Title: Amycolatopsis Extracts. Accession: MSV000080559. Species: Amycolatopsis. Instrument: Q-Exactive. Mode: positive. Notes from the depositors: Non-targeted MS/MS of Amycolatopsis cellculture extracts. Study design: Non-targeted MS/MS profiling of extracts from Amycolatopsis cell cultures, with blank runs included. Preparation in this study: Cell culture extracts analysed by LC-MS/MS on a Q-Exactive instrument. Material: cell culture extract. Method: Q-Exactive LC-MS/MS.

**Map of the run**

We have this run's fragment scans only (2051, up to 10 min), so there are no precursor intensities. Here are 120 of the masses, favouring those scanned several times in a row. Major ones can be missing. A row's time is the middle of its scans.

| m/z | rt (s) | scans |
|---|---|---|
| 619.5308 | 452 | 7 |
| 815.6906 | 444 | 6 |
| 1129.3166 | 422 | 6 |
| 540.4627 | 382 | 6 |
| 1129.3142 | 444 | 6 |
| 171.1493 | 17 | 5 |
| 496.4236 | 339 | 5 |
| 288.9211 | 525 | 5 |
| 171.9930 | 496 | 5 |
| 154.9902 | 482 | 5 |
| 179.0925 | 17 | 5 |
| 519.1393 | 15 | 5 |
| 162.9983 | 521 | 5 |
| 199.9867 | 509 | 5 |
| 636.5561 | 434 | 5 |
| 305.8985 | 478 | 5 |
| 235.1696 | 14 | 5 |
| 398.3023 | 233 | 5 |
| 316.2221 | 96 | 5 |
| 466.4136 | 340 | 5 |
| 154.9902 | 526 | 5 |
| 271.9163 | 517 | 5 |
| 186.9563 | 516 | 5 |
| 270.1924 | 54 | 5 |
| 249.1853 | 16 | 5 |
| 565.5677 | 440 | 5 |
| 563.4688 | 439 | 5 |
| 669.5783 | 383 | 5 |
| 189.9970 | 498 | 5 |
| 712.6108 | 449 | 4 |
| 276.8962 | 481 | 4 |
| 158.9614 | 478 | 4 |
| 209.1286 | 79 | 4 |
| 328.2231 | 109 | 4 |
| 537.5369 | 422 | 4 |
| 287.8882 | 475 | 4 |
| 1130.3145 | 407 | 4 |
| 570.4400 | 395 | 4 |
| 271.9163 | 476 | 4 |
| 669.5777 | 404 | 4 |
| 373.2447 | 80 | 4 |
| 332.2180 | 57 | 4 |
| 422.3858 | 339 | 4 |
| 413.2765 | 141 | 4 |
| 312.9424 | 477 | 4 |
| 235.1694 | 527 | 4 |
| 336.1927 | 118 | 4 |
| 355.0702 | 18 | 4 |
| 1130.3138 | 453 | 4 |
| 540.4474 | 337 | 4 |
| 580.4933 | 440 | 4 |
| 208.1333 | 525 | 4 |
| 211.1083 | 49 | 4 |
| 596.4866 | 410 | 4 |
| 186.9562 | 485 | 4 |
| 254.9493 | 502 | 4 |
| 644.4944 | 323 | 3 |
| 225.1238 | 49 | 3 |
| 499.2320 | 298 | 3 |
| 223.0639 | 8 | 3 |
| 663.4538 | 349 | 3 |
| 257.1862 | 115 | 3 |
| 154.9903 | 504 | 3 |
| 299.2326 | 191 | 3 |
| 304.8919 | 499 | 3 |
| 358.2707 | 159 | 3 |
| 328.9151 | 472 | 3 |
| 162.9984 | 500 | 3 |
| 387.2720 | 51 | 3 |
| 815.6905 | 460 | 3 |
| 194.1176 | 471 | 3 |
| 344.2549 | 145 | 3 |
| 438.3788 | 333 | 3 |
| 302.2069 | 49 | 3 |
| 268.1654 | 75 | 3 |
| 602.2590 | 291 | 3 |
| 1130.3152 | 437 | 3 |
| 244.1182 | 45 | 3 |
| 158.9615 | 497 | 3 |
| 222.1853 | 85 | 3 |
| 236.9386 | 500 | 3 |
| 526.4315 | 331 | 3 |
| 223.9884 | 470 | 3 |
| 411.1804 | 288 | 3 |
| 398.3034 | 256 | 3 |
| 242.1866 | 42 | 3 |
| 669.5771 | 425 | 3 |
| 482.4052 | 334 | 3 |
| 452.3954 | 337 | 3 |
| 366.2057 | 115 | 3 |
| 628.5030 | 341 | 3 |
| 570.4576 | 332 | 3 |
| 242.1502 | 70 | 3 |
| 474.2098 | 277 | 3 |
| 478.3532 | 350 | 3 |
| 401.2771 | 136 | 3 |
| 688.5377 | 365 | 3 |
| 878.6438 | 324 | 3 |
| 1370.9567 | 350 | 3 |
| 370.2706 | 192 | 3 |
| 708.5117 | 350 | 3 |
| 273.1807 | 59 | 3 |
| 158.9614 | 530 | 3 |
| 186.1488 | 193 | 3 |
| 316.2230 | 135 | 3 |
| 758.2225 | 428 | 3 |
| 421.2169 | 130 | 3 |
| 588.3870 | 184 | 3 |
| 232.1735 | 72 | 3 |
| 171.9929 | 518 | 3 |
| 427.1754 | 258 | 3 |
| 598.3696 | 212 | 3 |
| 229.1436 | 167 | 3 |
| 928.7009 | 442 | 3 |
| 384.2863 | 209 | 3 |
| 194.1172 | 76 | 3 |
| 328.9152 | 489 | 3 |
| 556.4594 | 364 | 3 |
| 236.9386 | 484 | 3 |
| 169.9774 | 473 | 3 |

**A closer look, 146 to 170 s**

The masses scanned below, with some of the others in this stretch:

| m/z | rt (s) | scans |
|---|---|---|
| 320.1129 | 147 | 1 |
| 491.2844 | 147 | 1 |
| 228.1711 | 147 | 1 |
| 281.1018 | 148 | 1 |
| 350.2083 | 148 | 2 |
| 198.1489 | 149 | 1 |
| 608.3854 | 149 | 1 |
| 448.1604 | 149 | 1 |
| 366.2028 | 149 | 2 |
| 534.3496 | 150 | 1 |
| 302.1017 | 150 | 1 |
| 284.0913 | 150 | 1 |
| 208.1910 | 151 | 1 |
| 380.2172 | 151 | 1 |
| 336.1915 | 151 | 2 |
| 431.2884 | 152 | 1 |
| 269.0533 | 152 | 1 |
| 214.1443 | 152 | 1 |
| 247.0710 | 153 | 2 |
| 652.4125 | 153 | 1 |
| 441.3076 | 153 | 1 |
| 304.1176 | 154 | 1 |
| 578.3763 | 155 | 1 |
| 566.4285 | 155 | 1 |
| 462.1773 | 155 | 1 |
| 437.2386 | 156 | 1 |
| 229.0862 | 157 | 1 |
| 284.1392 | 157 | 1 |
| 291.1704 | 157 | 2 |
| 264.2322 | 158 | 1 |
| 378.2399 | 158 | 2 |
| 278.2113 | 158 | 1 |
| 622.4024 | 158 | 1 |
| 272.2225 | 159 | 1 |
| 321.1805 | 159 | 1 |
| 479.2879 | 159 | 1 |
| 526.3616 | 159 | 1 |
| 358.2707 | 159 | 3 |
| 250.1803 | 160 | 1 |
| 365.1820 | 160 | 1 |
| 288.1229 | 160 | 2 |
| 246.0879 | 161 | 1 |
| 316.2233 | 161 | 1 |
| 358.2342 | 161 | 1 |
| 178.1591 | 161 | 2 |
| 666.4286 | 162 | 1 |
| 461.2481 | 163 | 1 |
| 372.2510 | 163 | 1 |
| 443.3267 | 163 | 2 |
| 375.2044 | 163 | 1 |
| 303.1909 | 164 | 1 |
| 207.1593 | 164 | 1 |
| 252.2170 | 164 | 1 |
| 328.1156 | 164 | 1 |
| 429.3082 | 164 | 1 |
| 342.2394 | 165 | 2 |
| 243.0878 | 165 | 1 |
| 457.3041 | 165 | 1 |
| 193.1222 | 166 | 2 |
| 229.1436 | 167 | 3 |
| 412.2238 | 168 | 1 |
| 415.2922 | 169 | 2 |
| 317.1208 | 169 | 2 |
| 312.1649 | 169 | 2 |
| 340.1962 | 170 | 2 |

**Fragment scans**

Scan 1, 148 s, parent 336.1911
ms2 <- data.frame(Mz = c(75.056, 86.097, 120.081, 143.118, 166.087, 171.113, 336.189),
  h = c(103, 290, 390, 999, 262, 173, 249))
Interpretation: Ion C17H26N3O4+, likely [M+H]+ of C17H25N3O4; structure open. (p = 0.99).
Assigned peaks: 75.056 C2H7N2O+ | 86.097 C5H12N+ | 120.081 C8H10N+ | 143.118 C7H15N2O+ | 166.087 C9H12NO2+ | 171.113 C8H15N2O2+ | 336.189 precursor
Possible structures for C17H25N3O4 [M+H]+ (probability): Gly-Leu-Phe, CC(C)CC(NC(=O)CN)C(=O)NC(Cc1ccccc1)C(=O)O, p=0.20 | Leu-Gly-Phe, CC(C)CC(N)C(=O)NCC(=O)NC(Cc1ccccc1)C(=O)O, p=0.05 | Val-Ala-Phe, CC(NC(=O)C(N)C(C)C)C(=O)NC(Cc1ccccc1)C(=O)O, p=0.04 | something else, p=0.71

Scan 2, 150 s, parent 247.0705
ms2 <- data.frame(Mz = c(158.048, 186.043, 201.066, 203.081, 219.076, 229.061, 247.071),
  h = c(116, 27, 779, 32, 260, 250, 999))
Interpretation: Ion C12H11N2O4+, likely [M+H]+ of C12H10N2O4; structure open. (p = 0.96).
Assigned peaks: 158.048 C9H6N2O+• | 201.066 C11H9N2O2+ (CH2O2 lost) | 203.081 C11H11N2O2+ (CO2 lost) | 219.076 C11H11N2O3+ (CO lost) | 229.061 C12H9N2O3+ (H2O lost) | 247.071 precursor
Possible structures for C12H10N2O4 [M+H]+ (probability): Dipyrimicin A, COc1cc(C(=O)O)nc(-c2ccccn2)c1O, p=0.38 | COc1cccc2c1OCc1nc(C(=O)O)cn1-2, p=0.05 | COc1ccc2c(c1)-c1n[nH]c(C(=O)O)c1CO2, p=0.03 | COC1=CC(=O)c2nc(C(=O)O)cc(C)c2C1=N (in silico), p=0.03 | something else, p=0.51

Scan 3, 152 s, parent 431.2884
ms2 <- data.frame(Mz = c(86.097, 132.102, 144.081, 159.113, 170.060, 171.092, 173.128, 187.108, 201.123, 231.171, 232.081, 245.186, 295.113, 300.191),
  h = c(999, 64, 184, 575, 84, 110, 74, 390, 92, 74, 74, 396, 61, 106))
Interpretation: Ion C20H39N4O6+, likely [M+H]+ of C20H38N4O6; structure open. (p = 0.90).
Assigned peaks: 86.097 C5H12N+ | 132.102 C6H14NO2+ | 144.081 C10H10N+ | 159.113 C7H15N2O2+ | 170.060 C11H8NO+ | 171.092 C11H11N2+ | 173.128 C8H17N2O2+ | 187.108 C8H15N2O3+ | 201.123 C9H17N2O3+ | 231.171 C11H23N2O3+ | 245.186 C12H25N2O3+ | 300.191 C14H26N3O4+

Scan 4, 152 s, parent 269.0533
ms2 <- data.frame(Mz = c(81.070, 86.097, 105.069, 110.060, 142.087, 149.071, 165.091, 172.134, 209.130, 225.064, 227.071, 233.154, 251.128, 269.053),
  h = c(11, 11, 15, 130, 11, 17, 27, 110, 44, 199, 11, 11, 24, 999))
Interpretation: Comes out with scan 2, and together they fit one molecule, C12H10N2O4, as [M+H]+ there and [M+Na]+ here. That would make the ion C12H10N2NaO4+.
Assigned peaks: 105.069 C8H9+ | 110.060 C6H8NO+ | 149.071 C8H9N2O+ | 225.064 C11H10N2NaO2+ (CO2 lost) | 269.053 precursor

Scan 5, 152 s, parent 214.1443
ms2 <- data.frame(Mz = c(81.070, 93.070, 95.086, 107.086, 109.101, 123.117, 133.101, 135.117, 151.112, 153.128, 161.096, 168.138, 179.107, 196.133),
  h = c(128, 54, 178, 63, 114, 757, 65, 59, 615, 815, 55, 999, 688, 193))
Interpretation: Ion C11H20NO3+, likely [M+H]+ of C11H19NO3; structure open. (p = 0.91).
Assigned peaks: 81.070 C6H9+ | 93.070 C7H9+ | 95.086 C7H11+ | 107.086 C8H11+ | 109.101 C8H13+ | 123.117 C9H15+ (C2H5NO3 lost) | 133.101 C10H13+ | 135.117 C10H15+ (CH5NO3 lost) | 151.112 C10H15O+ (CH5NO2 lost) | 153.128 C10H17O+ (CH3NO2 lost) | 161.096 C11H13O+ (2 H2O + NH3 lost) | 168.138 C10H18NO+ (CH2O2 lost) | 179.107 C11H15O2+ (H2O + NH3 lost) | 196.133 C11H18NO2+ (H2O lost)

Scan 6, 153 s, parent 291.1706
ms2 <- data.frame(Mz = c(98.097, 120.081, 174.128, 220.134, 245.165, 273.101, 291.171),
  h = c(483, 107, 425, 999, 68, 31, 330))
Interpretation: Composition C16H23N2O3+; not identified further. (p = 0.99). Likely class: Carboxylic acids and derivatives.
Assigned peaks: 98.097 C6H12N+ | 120.081 C8H10N+ | 174.128 C12H16N+ | 220.134 C13H18NO2+ (C3H5NO lost) | 245.165 C15H21N2O+ (CH2O2 lost) | 291.171 precursor

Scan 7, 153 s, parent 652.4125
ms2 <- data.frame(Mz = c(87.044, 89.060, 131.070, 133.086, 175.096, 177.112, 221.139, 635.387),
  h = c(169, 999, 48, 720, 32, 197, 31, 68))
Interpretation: Level 3: C28H58O15 | [M+NH4]+ | HO-PEG14-OH or isomer | OCCOCCOCCOCCOCCOCCOCCOCCOCCOCCOCCOCCOCCOCCO.
Assigned peaks: 87.044 C4H7O2+ | 89.060 C4H9O2+ | 131.070 C6H11O3+ | 133.086 C6H13O3+ | 175.096 C8H15O4+ | 177.112 C8H17O4+ | 221.139 C10H21O5+ | 635.387 C28H59O15+ (NH3 lost)

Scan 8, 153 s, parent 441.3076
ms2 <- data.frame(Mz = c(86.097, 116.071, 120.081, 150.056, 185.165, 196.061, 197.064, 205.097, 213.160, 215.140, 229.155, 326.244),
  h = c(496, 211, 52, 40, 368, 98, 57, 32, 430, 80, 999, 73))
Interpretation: Ion C22H41N4O5+, likely [M+H]+ of C22H40N4O5; structure open. (p = 0.98).
Assigned peaks: 86.097 C5H12N+ | 116.071 C5H10NO2+ | 120.081 C8H10N+ | 150.056 C8H8NO2+ | 185.165 C10H21N2O+ | 196.061 C9H10NO4+ | 213.160 C11H21N2O2+ | 215.140 C10H19N2O3+ | 229.155 C11H21N2O3+ | 326.244 C17H32N3O3+

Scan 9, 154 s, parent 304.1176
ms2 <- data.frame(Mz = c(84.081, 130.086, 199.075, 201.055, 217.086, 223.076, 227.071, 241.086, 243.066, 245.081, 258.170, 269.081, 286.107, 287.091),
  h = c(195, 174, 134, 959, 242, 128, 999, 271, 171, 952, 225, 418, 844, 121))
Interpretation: Ion C16H18NO5+, likely [M+H]+ of C16H17NO5; structure open. (p = 0.97).
Assigned peaks: 84.081 C5H10N+ | 130.086 C6H12NO2+ | 199.075 C13H11O2+ | 201.055 C12H9O3+ | 217.086 C13H13O3+ (C3H5NO2 lost) | 223.076 C15H11O2+ | 227.071 C14H11O3+ (C2H7NO2 lost) | 241.086 C15H13O3+ (CH5NO2 lost) | 243.066 C14H11O4+ (C2H7NO lost) | 245.081 C14H13O4+ (C2H5NO lost) | 269.081 C16H13O4+ (H2O + NH3 lost) | 286.107 C16H16NO4+ (H2O lost) | 287.091 C16H15O5+ (NH3 lost)
Possible structures for C16H17NO5 [M+H]+ (probability): CC1OC(CC(N)=O)CC2C(=O)c3cccc(O)c3C(=O)C12 (in silico), p=0.16 | something else, p=0.84

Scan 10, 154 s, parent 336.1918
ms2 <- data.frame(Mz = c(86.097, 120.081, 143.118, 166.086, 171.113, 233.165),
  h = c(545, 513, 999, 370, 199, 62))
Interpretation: Ion C17H26N3O4+, likely [M+H]+ of C17H25N3O4; structure open. (p = 1.00).
Assigned peaks: 86.097 C5H12N+ | 120.081 C8H10N+ | 143.118 C7H15N2O+ | 166.086 C9H12NO2+ | 171.113 C8H15N2O2+ | 233.165 C14H21N2O+
Possible structures for C17H25N3O4 [M+H]+ (probability): Gly-Leu-Phe, CC(C)CC(NC(=O)CN)C(=O)NC(Cc1ccccc1)C(=O)O, p=0.20 | Leu-Gly-Phe, CC(C)CC(N)C(=O)NCC(=O)NC(Cc1ccccc1)C(=O)O, p=0.05 | Val-Ala-Phe, CC(NC(=O)C(N)C(C)C)C(=O)NC(Cc1ccccc1)C(=O)O, p=0.04 | something else, p=0.71

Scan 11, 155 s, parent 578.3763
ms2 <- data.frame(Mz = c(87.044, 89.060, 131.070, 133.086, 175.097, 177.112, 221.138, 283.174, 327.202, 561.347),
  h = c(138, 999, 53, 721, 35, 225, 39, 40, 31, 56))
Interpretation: Ion C25H56NO13+, likely [M+NH4]+ of C25H52O13; structure open. (p = 1.00). Likely class: Organooxygen compounds.
Assigned peaks: 87.044 C4H7O2+ | 89.060 C4H9O2+ | 131.070 C6H11O3+ | 133.086 C6H13O3+ | 177.112 C8H17O4+ | 283.174 C12H27O7+ | 561.347 C25H53O13+ (NH3 lost)

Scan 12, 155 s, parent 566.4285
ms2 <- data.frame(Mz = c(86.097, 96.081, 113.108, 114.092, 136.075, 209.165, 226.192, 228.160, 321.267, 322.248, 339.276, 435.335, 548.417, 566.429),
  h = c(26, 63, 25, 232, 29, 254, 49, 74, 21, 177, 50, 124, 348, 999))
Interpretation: Tentatively O=C1CCCCCNC(=O)CCCCCNC(=O)CCCCCNC(=O)CCCCCNC(=O)CCCCCN1 (C30H55N5O5, [M+H]+). (p = 0.58).
Assigned peaks: 86.097 C5H12N+ | 96.081 C6H10N+ | 113.108 C6H13N2+ | 114.092 C6H12NO+ | 136.075 C8H10NO+ | 209.165 C12H21N2O+ | 226.192 C12H24N3O+ | 228.160 C12H22NO3+ | 322.248 C18H32N3O2+ | 339.276 C18H35N4O2+ | 548.417 C30H54N5O4+ (H2O lost) | 566.429 precursor
Possible structures for C30H55N5O5 [M+H]+ (probability): O=C1CCCCCNC(=O)CCCCCNC(=O)CCCCCNC(=O)CCCCCNC(=O)CCCCCN1, p=0.58 | something else, p=0.42

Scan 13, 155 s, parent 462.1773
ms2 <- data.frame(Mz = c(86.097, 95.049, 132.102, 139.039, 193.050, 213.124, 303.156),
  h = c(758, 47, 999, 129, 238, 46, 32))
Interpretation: Low-mass fragments fit 139.039 C7H7O3+, 132.102 C6H14NO2+, 86.097 C5H12N+. Commonly read as 86.097 (leucine or isoleucine immonium), though other structures fit.

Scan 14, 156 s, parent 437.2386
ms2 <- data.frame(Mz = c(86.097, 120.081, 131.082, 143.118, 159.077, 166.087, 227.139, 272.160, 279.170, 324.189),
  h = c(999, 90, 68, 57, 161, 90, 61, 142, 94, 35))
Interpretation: Ion C21H33N4O6+, likely [M+H]+ of C21H32N4O6; structure open. (p = 0.99). Likely class: Polypeptides.
Assigned peaks: 86.097 C5H12N+ | 120.081 C8H10N+ | 131.082 C5H11N2O2+ | 143.118 C7H15N2O+ | 159.077 C6H11N2O3+ | 166.087 C9H12NO2+ | 227.139 C11H19N2O3+ | 272.160 C12H22N3O4+ | 279.170 C15H23N2O3+

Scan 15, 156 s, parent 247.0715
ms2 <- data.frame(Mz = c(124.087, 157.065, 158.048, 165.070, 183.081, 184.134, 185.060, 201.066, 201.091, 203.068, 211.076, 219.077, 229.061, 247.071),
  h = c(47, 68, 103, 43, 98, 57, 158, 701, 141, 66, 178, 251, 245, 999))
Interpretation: Ion C12H11N2O4+, likely [M+H]+ of C12H10N2O4; structure open. (p = 0.91).
Assigned peaks: 157.065 C11H9O+ (CH2N2O3 lost) | 158.048 C9H6N2O+• | 201.066 C11H9N2O2+ (CH2O2 lost) | 219.077 C11H11N2O3+ (CO lost) | 229.061 C12H9N2O3+ (H2O lost) | 247.071 precursor
Possible structures for C12H10N2O4 [M+H]+ (probability): Dipyrimicin A, COc1cc(C(=O)O)nc(-c2ccccn2)c1O, p=0.36 | COc1cccc2c1OCc1nc(C(=O)O)cn1-2, p=0.05 | COc1ccc2c(c1)-c1n[nH]c(C(=O)O)c1CO2, p=0.03 | COC1=CC(=O)c2nc(C(=O)O)cc(C)c2C1=N (in silico), p=0.03 | something else, p=0.53

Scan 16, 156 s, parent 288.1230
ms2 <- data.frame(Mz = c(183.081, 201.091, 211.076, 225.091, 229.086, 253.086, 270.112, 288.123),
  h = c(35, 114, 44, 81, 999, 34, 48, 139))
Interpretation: Composition C16H18NO4+; not identified further. (p = 1.00).
Assigned peaks: 201.091 C13H13O2+ (C3H5NO2 lost) | 211.076 C14H11O2+ (C2H7NO2 lost) | 225.091 C15H13O2+ (CH5NO2 lost) | 229.086 C14H13O3+ (C2H5NO lost) | 270.112 C16H16NO3+ (H2O lost) | 288.123 precursor

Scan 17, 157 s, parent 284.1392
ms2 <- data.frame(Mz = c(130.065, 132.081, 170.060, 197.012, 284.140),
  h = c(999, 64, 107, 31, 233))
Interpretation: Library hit: cyclo(L-Trp-L-Pro); C16H17N3O2; [M+H]+; O=C1NC(Cc2c[nH]c3ccccc23)C(=O)N2CCCC12. Class: Organic acids and derivatives > Carboxylic acids and derivatives.
Assigned peaks: 130.065 C9H8N+ indolylmethyl (quinolinium) | 132.081 C9H10N+ (*Cc1c[nH]c2ccccc12) | 170.060 C11H8NO+ | 284.140 precursor

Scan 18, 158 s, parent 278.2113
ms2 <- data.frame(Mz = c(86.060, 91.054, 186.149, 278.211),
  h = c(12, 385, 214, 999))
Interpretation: Ion C17H28NO2+, likely [M+H]+ of C17H27NO2; structure open. (p = 0.93).
Assigned peaks: 91.054 C7H7+ | 186.149 C10H20NO2+ (C7H8 lost) | 278.211 precursor
Possible structures for C17H27NO2 [M+H]+ (probability): 1-(3,5-dimethylpiperidin-1-yl)-3-phenylmethoxypropan-2-ol, CC1CC(C)CN(CC(O)COCc2ccccc2)C1, p=0.11 | something else, p=0.89

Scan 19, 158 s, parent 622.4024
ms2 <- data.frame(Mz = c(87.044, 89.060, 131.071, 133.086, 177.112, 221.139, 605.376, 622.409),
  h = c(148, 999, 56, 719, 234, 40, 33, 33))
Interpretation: Ion C27H60NO14+, likely [M+NH4]+ of C27H56O14; structure open. (p = 0.95). Likely class: Organooxygen compounds.
Assigned peaks: 87.044 C4H7O2+ | 89.060 C4H9O2+ | 131.071 C6H11O3+ | 133.086 C6H13O3+ | 177.112 C8H17O4+ | 622.409 precursor

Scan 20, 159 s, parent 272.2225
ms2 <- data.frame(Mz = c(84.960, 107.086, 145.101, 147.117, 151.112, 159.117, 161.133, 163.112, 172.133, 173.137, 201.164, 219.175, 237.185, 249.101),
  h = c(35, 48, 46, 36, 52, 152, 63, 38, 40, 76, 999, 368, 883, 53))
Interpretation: Ion C15H30NO3+, likely [M+NH4]+ of C15H26O3; structure open. (p = 0.95).
Assigned peaks: 107.086 C8H11+ | 145.101 C11H13+ | 159.117 C12H15+ | 161.133 C12H17+ | 172.133 C9H18NO2+ | 201.164 C15H21+ | 219.175 C15H23O+ (2 H2O + NH3 lost) | 237.185 C15H25O2+ (H2O + NH3 lost)

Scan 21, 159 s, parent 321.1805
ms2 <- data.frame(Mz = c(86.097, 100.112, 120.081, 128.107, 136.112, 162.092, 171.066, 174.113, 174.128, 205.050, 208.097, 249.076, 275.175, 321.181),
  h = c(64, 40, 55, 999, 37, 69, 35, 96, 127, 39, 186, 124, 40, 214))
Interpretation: Ion C17H25N2O4+, likely [M+H]+ of C17H24N2O4; structure open. (p = 0.91). Likely class: Carboxylic acids and derivatives.
Assigned peaks: 86.097 C5H12N+ | 120.081 C8H10N+ | 128.107 C7H14NO+ | 162.092 C10H12NO+ | 174.113 C8H16NO3+ | 174.128 C12H16N+ | 208.097 C11H14NO3+ | 275.175 C16H23N2O2+ (CH2O2 lost) | 321.181 precursor
Possible structures for C17H24N2O4 [M+H]+ (probability): CC(=O)NC(CC(C)C)C(=O)NC(Cc1ccccc1)C(=O)O, p=0.14 | something else, p=0.86

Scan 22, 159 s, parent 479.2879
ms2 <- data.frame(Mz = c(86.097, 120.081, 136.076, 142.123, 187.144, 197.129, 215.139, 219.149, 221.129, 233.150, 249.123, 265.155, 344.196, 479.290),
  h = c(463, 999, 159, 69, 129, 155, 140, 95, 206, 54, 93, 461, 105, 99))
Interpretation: Ion C24H39N4O6+, likely [M+H]+ of C24H38N4O6; structure open. (p = 0.82).
Assigned peaks: 86.097 C5H12N+ | 120.081 C8H10N+ | 136.076 C8H10NO+ | 142.123 C8H16NO+ | 187.144 C9H19N2O2+ | 197.129 C10H17N2O2+ | 215.139 C10H19N2O3+ | 219.149 C13H19N2O+ | 221.129 C12H17N2O2+ | 233.150 C10H21N2O4+ | 249.123 C13H17N2O3+ | 265.155 C14H21N2O3+ | 344.196 C19H26N3O3+ | 479.290 precursor

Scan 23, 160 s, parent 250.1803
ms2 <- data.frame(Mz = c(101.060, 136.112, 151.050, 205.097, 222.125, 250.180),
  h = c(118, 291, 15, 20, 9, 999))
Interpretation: Composition C15H24NO2+; not identified further. (p = 0.99).
Assigned peaks: 101.060 C5H9O2+ | 136.112 C9H14N+ | 250.180 precursor

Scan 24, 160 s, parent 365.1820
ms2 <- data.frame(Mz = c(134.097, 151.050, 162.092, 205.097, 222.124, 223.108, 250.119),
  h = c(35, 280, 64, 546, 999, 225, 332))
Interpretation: Tentative composition C17H25N4O5+. (p = 0.70). Likely class: Carboxylic acids and derivatives.
Assigned peaks: 151.050 C7H7N2O2+ | 162.092 C10H12NO+ | 205.097 C11H13N2O2+ | 222.124 C11H16N3O2+ | 223.108 C11H15N2O3+ | 250.119 C12H16N3O3+

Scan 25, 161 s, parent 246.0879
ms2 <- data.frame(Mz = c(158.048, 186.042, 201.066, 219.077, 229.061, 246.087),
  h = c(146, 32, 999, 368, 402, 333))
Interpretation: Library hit: Dipyrimicin B; C12H11N3O3; [M+H]+; COc1cc(C(N)=O)nc(-c2ccccn2)c1O. Regioisomers cannot be ruled out by MS2.
Assigned peaks: 158.048 C9H6N2O+• | 201.066 C11H9N2O2+ (CH3NO lost) | 219.077 C11H11N2O3+ (HCN lost) | 229.061 C12H9N2O3+ (NH3 lost) | 246.087 precursor

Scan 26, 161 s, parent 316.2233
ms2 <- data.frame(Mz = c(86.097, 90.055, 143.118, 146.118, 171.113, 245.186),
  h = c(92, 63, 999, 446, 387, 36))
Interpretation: Tentative composition C15H30N3O4+. A better scan would help confirm this. (p = 0.70).
Assigned peaks: 86.097 C5H12N+ | 90.055 C3H8NO2+ | 143.118 C7H15N2O+ | 146.118 C7H16NO2+ | 171.113 C8H15N2O2+
Possible structures for C15H29N3O4 [M+H]+ (probability): Leu-Ala-Leu, CC(C)CC(N)C(=O)NC(C)C(=O)NC(CC(C)C)C(=O)O, p=0.09 | Ala-Ile-Ile, CCC(C)C(NC(=O)C(NC(=O)C(C)N)C(C)CC)C(=O)O, p=0.05 | Ile-Ala-Ile, CCC(C)C(N)C(=O)NC(C)C(=O)NC(C(=O)O)C(C)CC, p=0.04 | Ala-Leu-Leu, CC(C)CC(NC(=O)C(CC(C)C)NC(=O)C(C)N)C(=O)O, p=0.03 | Ile-Ala-Leu, CCC(C)C(N)C(=O)NC(C)C(=O)NC(CC(C)C)C(=O)O, p=0.03 | something else, p=0.76

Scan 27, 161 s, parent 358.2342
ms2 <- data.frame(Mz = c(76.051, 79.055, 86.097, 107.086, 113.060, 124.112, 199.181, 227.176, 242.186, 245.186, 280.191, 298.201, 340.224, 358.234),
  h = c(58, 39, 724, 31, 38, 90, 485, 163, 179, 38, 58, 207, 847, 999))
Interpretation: Ion C17H32N3O5+, likely [M+H]+ of C17H31N3O5; structure open. (p = 0.84).
Assigned peaks: 79.055 C6H7+ | 86.097 C5H12N+ | 113.060 C6H9O2+ | 124.112 C8H14N+ | 199.181 C11H23N2O+ | 227.176 C12H23N2O2+ | 242.186 C12H24N3O2+ | 245.186 C12H25N2O3+ | 280.191 C16H26NO3+ (CH6N2O2 lost) | 298.201 C16H28NO4+ (CH4N2O lost) | 340.224 C17H30N3O4+ (H2O lost) | 358.234 precursor

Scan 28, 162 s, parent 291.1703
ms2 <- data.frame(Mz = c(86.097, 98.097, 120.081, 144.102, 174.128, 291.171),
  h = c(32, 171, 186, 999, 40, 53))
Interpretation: Ion C16H23N2O3+, likely [M+H]+ of C16H22N2O3; structure open. (p = 0.74).
Assigned peaks: 98.097 C6H12N+ | 120.081 C8H10N+ | 144.102 C7H14NO2+ | 291.171 precursor
Possible structures for C16H24N2O4 [M+H-H2O]+ (probability): Bestatin, CC(C)CC(NC(=O)C(O)C(N)Cc1ccccc1)C(=O)O, p=0.11 | something else, p=0.89

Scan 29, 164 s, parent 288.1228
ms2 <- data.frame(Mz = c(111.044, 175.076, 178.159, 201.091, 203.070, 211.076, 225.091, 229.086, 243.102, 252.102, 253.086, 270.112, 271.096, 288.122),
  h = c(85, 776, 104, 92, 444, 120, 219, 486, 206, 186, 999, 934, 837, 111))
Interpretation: Composition C16H18NO4+; not identified further. (p = 1.00).
Assigned peaks: 111.044 C6H7O2+ | 175.076 C11H11O2+ | 201.091 C13H13O2+ (C3H5NO2 lost) | 203.070 C12H11O3+ (C4H7NO lost) | 211.076 C14H11O2+ (C2H7NO2 lost) | 225.091 C15H13O2+ (CH5NO2 lost) | 229.086 C14H13O3+ (C2H5NO lost) | 243.102 C15H15O3+ (CH3NO lost) | 252.102 C16H14NO2+ (2 H2O lost) | 253.086 C16H13O3+ (H2O + NH3 lost) | 270.112 C16H16NO3+ (H2O lost) | 271.096 C16H15O4+ (NH3 lost) | 288.122 precursor

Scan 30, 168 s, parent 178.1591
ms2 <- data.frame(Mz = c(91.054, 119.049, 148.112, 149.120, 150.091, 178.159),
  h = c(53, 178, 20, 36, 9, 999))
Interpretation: Tentative composition C12H20N+.

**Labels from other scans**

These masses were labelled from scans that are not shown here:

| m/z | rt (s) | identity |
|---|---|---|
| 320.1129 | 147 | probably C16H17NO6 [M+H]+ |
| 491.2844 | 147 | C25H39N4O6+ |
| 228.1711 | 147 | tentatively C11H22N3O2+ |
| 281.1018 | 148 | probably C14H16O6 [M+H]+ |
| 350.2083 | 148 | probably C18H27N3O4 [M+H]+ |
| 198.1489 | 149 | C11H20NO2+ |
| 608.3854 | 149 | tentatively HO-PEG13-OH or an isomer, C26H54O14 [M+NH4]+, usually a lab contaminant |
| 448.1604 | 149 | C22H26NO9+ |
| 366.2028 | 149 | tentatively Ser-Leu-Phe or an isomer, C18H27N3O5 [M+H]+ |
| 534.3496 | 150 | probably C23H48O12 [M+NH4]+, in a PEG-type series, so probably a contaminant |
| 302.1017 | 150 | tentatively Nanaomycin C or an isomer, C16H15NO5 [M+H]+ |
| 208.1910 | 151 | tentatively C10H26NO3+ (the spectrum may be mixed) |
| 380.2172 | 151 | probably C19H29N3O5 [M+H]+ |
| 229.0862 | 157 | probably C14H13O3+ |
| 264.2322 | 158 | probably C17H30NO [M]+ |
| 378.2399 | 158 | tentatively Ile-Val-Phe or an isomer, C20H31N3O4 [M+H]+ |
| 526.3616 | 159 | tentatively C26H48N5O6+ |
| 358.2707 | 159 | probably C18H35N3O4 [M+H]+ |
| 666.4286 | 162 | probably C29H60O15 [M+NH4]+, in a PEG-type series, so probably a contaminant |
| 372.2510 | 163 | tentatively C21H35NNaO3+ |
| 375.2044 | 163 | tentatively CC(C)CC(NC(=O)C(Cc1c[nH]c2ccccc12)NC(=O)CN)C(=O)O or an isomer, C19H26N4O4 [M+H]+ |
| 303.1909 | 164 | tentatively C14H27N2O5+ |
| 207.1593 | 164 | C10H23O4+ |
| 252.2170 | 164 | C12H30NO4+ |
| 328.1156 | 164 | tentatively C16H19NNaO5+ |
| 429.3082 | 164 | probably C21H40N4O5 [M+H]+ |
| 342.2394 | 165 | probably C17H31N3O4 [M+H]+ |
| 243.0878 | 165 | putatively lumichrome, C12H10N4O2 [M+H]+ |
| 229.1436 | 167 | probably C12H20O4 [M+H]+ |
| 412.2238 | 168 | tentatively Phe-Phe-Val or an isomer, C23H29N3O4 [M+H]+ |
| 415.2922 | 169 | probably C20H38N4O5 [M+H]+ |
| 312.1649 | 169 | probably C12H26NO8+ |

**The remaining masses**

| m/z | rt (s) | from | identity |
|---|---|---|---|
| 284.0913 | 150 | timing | probably [M+H-H2O]+ of the molecule that gives 302.1017 (tentatively Nanaomycin C or an isomer) |
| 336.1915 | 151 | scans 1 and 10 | probably C17H25N3O4 [M+H]+ |
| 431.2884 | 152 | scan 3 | probably C20H38N4O6 [M+H]+ |
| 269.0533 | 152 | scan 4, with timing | probably [M+Na]+ of the molecule that gives 247.0710 (C12H10N2O4) |
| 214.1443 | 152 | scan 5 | probably C11H19NO3 [M+H]+ |
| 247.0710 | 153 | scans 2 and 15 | probably C12H10N2O4 [M+H]+ |
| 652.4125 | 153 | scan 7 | tentatively HO-PEG14-OH or an isomer, C28H58O15 [M+NH4]+, usually a lab contaminant |
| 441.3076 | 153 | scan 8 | probably C22H40N4O5 [M+H]+ |
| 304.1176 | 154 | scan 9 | probably C16H17NO5 [M+H]+ |
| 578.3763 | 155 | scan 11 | probably C25H52O13 [M+NH4]+, in a PEG-type series, so probably a contaminant |
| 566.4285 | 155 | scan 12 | tentatively O=C1CCCCCNC(=O)CCCCCNC(=O)CCCCCNC(=O)CCCCCNC(=O)CCCCCN1, C30H55N5O5 [M+H]+, usually a lab contaminant |
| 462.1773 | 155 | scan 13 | unknown |
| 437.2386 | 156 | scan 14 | probably C21H32N4O6 [M+H]+ |
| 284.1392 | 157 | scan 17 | putatively cyclo(L-Trp-L-Pro), C16H17N3O2 [M+H]+ |
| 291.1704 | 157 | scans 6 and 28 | probably C16H22N2O3 [M+H]+ |
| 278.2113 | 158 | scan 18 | probably C17H27NO2 [M+H]+ |
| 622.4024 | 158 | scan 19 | probably C27H56O14 [M+NH4]+, in a PEG-type series, so probably a contaminant |
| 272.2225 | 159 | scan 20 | probably C15H26O3 [M+NH4]+ |
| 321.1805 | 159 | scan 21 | probably C17H24N2O4 [M+H]+ |
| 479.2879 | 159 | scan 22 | probably C24H38N4O6 [M+H]+ |
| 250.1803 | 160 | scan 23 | C15H24NO2+ |
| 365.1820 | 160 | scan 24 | tentatively C17H25N4O5+ |
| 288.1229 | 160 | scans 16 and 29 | C16H18NO4+ |
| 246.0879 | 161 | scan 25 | putatively Dipyrimicin B, C12H11N3O3 [M+H]+ |
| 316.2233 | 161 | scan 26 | tentatively C15H30N3O4+ |
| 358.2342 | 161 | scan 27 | probably C17H31N3O5 [M+H]+ |
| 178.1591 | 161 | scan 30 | tentatively C12H20N+ |
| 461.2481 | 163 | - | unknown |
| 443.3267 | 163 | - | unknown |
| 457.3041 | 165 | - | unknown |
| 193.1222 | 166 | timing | probably [M+H-2H2O]+ of the molecule that gives 229.1436 (C12H20O4) |
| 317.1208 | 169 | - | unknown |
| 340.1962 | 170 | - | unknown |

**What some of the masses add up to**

- At 150 s, 2 masses probably come from one molecule, tentatively Nanaomycin C or an isomer (C16H15NO5): 302.1017 [M+H]+ and 284.0913 [M+H-H2O]+.
- At 153 s, 2 masses probably come from one molecule, C12H10N2O4: 247.0710 [M+H]+ and 269.0533 [M+Na]+.
- At 167 s, 2 masses probably come from one molecule, C12H20O4: 229.1436 [M+H]+ and 193.1222 [M+H-2H2O]+.